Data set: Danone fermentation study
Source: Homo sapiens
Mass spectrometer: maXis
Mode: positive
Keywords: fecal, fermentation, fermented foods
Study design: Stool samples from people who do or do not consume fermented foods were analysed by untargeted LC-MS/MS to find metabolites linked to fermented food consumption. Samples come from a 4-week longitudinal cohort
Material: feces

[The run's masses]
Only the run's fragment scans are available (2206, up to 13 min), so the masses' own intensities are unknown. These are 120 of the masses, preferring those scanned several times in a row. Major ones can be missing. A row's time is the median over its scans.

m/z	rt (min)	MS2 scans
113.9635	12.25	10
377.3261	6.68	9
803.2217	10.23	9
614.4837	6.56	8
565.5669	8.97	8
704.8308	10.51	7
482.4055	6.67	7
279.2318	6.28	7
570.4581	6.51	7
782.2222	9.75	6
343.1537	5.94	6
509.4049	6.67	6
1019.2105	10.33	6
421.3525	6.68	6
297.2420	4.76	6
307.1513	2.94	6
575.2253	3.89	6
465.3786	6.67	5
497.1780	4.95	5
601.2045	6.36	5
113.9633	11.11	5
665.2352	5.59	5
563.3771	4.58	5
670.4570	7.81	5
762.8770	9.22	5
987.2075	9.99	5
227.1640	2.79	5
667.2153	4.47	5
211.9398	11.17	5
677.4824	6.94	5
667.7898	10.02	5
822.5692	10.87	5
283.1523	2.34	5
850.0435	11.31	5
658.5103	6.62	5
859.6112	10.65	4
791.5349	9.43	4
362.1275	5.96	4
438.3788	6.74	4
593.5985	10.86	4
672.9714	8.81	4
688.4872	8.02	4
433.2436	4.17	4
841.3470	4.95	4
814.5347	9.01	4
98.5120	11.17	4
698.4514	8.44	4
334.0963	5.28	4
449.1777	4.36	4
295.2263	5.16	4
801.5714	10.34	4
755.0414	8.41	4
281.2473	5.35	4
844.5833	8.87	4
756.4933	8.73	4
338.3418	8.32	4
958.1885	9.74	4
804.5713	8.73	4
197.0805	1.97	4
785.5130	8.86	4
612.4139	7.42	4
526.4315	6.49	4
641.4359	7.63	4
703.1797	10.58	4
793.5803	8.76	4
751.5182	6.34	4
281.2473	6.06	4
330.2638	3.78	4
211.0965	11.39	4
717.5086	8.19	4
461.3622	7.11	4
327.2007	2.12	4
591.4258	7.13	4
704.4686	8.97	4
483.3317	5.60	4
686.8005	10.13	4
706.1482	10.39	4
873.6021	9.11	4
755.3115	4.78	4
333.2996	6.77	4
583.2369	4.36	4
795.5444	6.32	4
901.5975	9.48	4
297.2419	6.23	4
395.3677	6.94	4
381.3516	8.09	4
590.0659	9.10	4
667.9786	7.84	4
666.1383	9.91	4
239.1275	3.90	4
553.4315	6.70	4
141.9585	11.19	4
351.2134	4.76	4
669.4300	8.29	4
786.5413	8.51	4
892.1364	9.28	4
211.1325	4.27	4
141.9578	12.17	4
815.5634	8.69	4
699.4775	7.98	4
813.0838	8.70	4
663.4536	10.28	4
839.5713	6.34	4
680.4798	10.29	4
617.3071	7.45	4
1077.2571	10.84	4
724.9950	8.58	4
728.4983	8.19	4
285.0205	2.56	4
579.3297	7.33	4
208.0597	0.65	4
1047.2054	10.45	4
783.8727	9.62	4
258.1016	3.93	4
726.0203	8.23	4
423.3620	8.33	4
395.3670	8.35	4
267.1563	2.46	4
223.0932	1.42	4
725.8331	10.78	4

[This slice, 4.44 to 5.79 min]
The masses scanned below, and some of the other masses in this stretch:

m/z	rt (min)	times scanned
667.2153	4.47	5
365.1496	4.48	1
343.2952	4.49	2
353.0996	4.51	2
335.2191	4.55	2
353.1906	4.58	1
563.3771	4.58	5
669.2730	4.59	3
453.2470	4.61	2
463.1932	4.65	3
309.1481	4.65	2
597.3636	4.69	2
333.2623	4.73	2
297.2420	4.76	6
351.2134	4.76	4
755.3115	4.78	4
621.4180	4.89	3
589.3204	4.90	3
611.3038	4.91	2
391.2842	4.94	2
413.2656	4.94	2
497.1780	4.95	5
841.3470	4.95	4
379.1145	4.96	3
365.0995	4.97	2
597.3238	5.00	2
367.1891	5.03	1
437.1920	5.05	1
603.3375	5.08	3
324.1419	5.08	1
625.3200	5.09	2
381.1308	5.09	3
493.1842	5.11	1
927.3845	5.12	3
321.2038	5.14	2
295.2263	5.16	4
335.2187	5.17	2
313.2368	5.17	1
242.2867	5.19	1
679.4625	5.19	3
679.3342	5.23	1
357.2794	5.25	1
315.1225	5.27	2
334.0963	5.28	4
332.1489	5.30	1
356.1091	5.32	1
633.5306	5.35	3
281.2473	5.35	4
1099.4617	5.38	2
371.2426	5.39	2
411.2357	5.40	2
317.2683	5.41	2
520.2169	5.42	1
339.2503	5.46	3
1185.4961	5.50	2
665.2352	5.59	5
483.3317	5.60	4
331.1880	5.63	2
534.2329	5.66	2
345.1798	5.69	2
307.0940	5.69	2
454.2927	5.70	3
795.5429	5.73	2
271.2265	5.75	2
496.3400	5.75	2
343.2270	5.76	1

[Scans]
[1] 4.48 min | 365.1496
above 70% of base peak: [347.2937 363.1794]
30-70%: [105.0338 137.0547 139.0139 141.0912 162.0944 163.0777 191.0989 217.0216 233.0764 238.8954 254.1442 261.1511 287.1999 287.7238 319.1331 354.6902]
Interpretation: Tentative composition C21H21N2O4+.

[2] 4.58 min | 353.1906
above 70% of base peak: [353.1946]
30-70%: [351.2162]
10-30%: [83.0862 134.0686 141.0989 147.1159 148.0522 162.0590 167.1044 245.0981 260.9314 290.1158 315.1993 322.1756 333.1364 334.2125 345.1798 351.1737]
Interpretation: Fragments with one fitting formula: 147.1159 C11H15+, 83.0862 C6H11+.

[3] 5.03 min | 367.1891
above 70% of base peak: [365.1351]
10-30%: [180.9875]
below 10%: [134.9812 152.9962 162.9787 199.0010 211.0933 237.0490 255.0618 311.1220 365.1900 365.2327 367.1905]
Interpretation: Tentative composition C16H32O7P+. A better scan would help confirm this. Some main peaks are unassigned, so the spectrum may be mixed.

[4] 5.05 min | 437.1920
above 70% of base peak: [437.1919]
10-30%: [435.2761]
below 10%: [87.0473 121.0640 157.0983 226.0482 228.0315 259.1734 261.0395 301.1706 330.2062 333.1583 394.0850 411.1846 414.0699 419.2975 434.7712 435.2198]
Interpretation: Tentative composition C24H30NaO6+. A better scan would help confirm this.

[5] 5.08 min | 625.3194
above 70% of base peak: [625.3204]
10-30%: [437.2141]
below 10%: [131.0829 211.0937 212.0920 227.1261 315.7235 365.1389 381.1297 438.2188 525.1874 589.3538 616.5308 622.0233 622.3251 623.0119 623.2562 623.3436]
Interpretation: Tentative composition C30H50NaO12+.
Annotated peaks: m/z 625.3204 C30H50NaO12+ precursor; m/z 365.1389 C13H26NaO10+; m/z 211.0937 C9H16NaO4+
Ranked candidates for C30H50O12 [M+Na]+: CC(CC(=O)O)OC1OC(COC(=O)C(C)(C)C)C(OC(=O)C(C)(C)C)C(OC(=O)C(C)(C)C)C1OC(=O)C(C)(C)C (0.10); none of these (0.90)

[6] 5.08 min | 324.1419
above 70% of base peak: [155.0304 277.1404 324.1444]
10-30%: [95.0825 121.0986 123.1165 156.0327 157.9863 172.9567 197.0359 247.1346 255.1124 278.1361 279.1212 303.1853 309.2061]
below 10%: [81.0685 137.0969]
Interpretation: Mass differences fit CH2O2 to 278.1361. Fragments with one fitting formula: 123.1165 C9H15+.

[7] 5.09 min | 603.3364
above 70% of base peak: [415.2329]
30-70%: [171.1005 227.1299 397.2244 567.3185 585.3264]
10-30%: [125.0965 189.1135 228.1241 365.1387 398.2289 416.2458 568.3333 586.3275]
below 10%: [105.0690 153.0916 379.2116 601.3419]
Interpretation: Ion formula C30H51O12+; adduct and structure open. A better scan would help confirm this.

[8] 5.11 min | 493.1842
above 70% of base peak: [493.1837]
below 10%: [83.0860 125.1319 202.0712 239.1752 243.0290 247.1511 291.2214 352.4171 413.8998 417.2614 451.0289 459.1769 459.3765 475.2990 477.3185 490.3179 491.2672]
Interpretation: Fragments with one fitting formula: 125.1319 C9H17+, 83.0860 C6H11+.

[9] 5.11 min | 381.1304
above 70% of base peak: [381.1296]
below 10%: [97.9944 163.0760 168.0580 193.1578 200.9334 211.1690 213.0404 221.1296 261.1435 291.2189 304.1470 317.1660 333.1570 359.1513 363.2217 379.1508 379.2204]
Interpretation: Tentative composition C20H22NaO6+. A better scan would help confirm this.

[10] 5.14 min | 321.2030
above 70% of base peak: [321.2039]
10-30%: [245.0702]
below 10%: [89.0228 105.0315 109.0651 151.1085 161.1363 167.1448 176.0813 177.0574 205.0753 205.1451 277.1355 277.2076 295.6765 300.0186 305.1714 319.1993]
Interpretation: Tentative composition C17H30NaO4+. Another ion of the same compound would help confirm this.

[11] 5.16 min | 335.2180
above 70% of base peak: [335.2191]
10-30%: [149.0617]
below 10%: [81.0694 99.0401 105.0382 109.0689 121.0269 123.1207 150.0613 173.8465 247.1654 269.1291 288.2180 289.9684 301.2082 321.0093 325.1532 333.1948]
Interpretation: Fragments with one fitting formula: 81.0694 C6H9+.

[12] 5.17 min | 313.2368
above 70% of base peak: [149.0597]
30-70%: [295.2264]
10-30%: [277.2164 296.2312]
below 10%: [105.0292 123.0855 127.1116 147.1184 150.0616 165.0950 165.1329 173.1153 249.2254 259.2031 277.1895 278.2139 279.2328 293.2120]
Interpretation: Tentative composition C18H33O4+. A better scan would help confirm this.
Annotated peaks: m/z 295.2264 C18H31O3+ (H2O lost); m/z 277.2164 C18H29O2+ (2 H2O lost); m/z 149.0597 C9H9O2+; m/z 127.1116 C8H15O+ (C10H18O3 lost)

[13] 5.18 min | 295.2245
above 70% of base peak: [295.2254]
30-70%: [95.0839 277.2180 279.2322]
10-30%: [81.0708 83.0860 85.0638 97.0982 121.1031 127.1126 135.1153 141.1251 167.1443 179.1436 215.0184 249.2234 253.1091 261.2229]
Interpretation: Fragments with one fitting formula: 83.0860 C6H11+.

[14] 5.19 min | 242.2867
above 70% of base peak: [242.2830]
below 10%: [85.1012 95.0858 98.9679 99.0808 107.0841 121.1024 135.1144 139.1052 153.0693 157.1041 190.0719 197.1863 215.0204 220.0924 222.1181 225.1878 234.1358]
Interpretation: Unknown.

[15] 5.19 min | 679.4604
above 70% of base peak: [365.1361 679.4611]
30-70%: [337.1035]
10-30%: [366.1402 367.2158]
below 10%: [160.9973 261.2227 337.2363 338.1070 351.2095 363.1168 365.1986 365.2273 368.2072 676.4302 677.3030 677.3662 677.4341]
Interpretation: Tentative composition C33H68NaO12+. Another ion of the same compound would help confirm this.

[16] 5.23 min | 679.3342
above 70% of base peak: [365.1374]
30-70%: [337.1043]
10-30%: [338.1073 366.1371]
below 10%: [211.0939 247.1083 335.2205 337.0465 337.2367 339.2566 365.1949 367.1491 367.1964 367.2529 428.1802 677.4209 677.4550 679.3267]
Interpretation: Tentative composition C33H52NaO13+. Another ion of the same compound would help confirm this.
Annotated peaks: m/z 679.3267 C33H52NaO13+ precursor; m/z 365.1374 C22H21O5+

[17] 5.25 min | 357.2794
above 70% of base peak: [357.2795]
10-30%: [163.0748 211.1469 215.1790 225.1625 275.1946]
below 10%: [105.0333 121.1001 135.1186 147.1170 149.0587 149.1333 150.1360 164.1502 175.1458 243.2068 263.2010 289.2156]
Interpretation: Tentative composition C24H37O2+.

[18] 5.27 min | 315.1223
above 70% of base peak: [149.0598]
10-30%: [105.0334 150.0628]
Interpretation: Tentatively Diethylene glycol dibenzoate, O=C(OCCOCCOC(=O)c1ccccc1)c1ccccc1 (C18H18O5, [M+H]+).
Annotated peaks: m/z 149.0598 C9H9O2+ (C9H10O3 lost); m/z 105.0334 C7H5O+
Ranked candidates for C18H18O5 [M+H]+: Diethylene glycol dibenzoate, O=C(OCCOCCOC(=O)c1ccccc1)c1ccccc1 (0.62); none of these (0.38)

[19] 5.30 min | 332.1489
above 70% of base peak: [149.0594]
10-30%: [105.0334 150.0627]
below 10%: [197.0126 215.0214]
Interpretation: Elutes with scan 18, and the two masses fit one molecule, C18H18O5, as [M+H]+ there and [M+NH4]+ here. Likely Diethylene glycol dibenzoate, O=C(OCCOCCOC(=O)c1ccccc1)c1ccccc1 or a close isomer (C18H18O5, [M+NH4]+). Likely class: Benzene and substituted derivatives.
Annotated peaks: m/z 149.0594 C9H9O2+ (C9H13NO3 lost); m/z 105.0334 C7H5O+
Ranked candidates for C18H18O5 [M+NH4]+: Diethylene glycol dibenzoate, O=C(OCCOCCOC(=O)c1ccccc1)c1ccccc1 (0.49); none of these (0.51)

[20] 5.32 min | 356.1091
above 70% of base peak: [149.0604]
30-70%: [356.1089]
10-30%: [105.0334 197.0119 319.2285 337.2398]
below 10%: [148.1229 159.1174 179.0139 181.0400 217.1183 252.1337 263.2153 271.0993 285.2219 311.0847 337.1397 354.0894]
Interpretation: Ranked ion formulas (unconfirmed): C15H19FN3O4S+ 0.60. If right, neutral C15H18FN3O4S, [M+H]+. Under C15H19FN3O4S+: fragments: 311.0847 C14H16FN2O3S+, 271.0993 C13H19O4S+, 217.1183 C9H17N2O4+, 179.0139 C9H4FO3+, 149.0604 C6H10FO3+.

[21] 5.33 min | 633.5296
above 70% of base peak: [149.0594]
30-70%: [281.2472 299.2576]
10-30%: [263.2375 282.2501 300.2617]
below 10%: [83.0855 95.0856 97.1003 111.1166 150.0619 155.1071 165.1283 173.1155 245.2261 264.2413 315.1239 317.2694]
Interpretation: Tentative composition C36H73O8+.
Annotated peaks: m/z 317.2694 C18H37O4+; m/z 299.2576 C18H35O3+; m/z 281.2472 C18H33O2+; m/z 263.2375 C18H31O+; m/z 245.2261 C18H29+; m/z 149.0594 C9H9O2+

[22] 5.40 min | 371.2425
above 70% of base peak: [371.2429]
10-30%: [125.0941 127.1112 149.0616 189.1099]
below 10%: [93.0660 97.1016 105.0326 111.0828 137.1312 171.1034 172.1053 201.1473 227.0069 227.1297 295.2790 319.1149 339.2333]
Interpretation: Tentative composition C20H35O6+. A better scan would help confirm this.

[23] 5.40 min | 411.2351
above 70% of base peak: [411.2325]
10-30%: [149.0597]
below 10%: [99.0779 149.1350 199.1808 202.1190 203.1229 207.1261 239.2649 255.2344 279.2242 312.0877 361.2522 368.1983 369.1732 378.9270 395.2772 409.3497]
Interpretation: Tentative composition C20H36NaO7+. Another ion of the same compound would help confirm this.

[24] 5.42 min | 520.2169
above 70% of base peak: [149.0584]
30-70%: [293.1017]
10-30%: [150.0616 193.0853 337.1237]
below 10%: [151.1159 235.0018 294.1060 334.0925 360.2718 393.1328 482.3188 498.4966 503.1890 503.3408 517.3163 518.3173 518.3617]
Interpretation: Tentative composition C26H34NO10+. A better scan would help confirm this.
Annotated peaks: m/z 503.1890 C26H31O10+ (NH3 lost); m/z 393.1328 C23H21O6+; m/z 334.0925 C16H16NO7+ (C10H18O3 lost); m/z 293.1017 C15H17O6+; m/z 193.0853 C11H13O3+; m/z 149.0584 C9H9O2+

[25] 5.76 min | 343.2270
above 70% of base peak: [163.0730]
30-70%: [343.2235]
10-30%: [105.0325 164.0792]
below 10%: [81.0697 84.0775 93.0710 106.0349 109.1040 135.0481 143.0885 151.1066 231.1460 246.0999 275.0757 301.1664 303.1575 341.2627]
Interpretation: Tentative composition C22H31O3+. Some main peaks are unassigned, so the spectrum may be mixed.

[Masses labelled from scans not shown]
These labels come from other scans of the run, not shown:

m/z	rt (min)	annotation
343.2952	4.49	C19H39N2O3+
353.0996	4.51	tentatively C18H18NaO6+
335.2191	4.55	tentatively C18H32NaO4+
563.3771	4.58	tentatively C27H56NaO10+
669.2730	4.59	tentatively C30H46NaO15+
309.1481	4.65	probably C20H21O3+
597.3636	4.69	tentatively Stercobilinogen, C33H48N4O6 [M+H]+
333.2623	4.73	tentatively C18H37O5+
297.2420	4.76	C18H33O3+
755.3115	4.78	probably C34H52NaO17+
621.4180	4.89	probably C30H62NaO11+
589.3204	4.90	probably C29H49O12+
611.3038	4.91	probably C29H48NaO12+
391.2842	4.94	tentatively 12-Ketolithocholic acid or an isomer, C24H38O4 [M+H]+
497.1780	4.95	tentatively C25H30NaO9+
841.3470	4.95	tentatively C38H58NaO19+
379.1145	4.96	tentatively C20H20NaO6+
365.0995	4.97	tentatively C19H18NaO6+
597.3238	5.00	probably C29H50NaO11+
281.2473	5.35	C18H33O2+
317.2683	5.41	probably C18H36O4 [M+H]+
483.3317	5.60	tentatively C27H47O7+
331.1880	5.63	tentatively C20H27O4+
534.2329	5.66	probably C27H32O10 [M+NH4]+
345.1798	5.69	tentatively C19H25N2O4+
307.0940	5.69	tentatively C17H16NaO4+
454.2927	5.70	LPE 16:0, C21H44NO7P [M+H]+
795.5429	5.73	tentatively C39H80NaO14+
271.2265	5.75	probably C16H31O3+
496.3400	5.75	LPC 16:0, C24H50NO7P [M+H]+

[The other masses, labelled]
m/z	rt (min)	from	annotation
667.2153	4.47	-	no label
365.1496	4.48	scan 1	tentatively C21H21N2O4+
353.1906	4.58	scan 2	no label
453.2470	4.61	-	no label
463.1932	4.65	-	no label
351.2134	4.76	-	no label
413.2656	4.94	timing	probably [M+Na]+ of the molecule that gives 391.2842 (tentatively 12-Ketolithocholic acid or an isomer)
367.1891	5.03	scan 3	tentatively C16H32O7P+ (the spectrum may be mixed)
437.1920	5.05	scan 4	tentatively C24H30NaO6+
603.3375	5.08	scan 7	probably C30H51O12+
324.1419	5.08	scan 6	no label
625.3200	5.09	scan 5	tentatively C30H50NaO12+
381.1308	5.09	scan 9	tentatively C20H22NaO6+
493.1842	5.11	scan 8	no label
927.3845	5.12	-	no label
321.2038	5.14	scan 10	tentatively C17H30NaO4+
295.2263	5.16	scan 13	no label
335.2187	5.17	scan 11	no label
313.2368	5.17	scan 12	tentatively C18H33O4+
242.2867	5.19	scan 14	no label
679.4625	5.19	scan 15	tentatively C33H68NaO12+
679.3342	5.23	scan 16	tentatively C33H52NaO13+
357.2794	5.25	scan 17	tentatively C24H37O2+
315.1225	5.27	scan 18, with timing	probably [M+H]+ of the molecule that gives 332.1489 (likely Diethylene glycol dibenzoate or an isomer), usually a lab contaminant
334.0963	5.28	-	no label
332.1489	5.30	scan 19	likely Diethylene glycol dibenzoate or an isomer, C18H18O5 [M+NH4]+, usually a lab contaminant
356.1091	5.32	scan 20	no label
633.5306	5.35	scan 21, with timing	probably [2M+H]+ of the molecule that gives 317.2683 (C18H36O4)
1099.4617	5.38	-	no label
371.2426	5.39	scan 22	tentatively C20H35O6+
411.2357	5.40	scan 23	tentatively C20H36NaO7+
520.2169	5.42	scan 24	tentatively C26H34NO10+
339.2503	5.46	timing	probably [M+Na]+ of the molecule that gives 317.2683 (C18H36O4)
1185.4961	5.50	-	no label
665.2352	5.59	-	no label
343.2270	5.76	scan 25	tentatively C22H31O3+ (the spectrum may be mixed)

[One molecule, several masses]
- At 4.94 min, 2 masses probably come from one molecule, tentatively 12-Ketolithocholic acid or an isomer (C24H38O4): 391.2842 [M+H]+ and 413.2656 [M+Na]+.
- At 5.30 min, 2 masses probably come from one molecule, likely Diethylene glycol dibenzoate or an isomer (C18H18O5), usually a lab contaminant: 332.1489 [M+NH4]+ and 315.1225 [M+H]+.
- At 5.41 min, 3 masses probably come from one molecule, C18H36O4: 317.2683 [M+H]+, 339.2503 [M+Na]+ and 633.5306 [2M+H]+.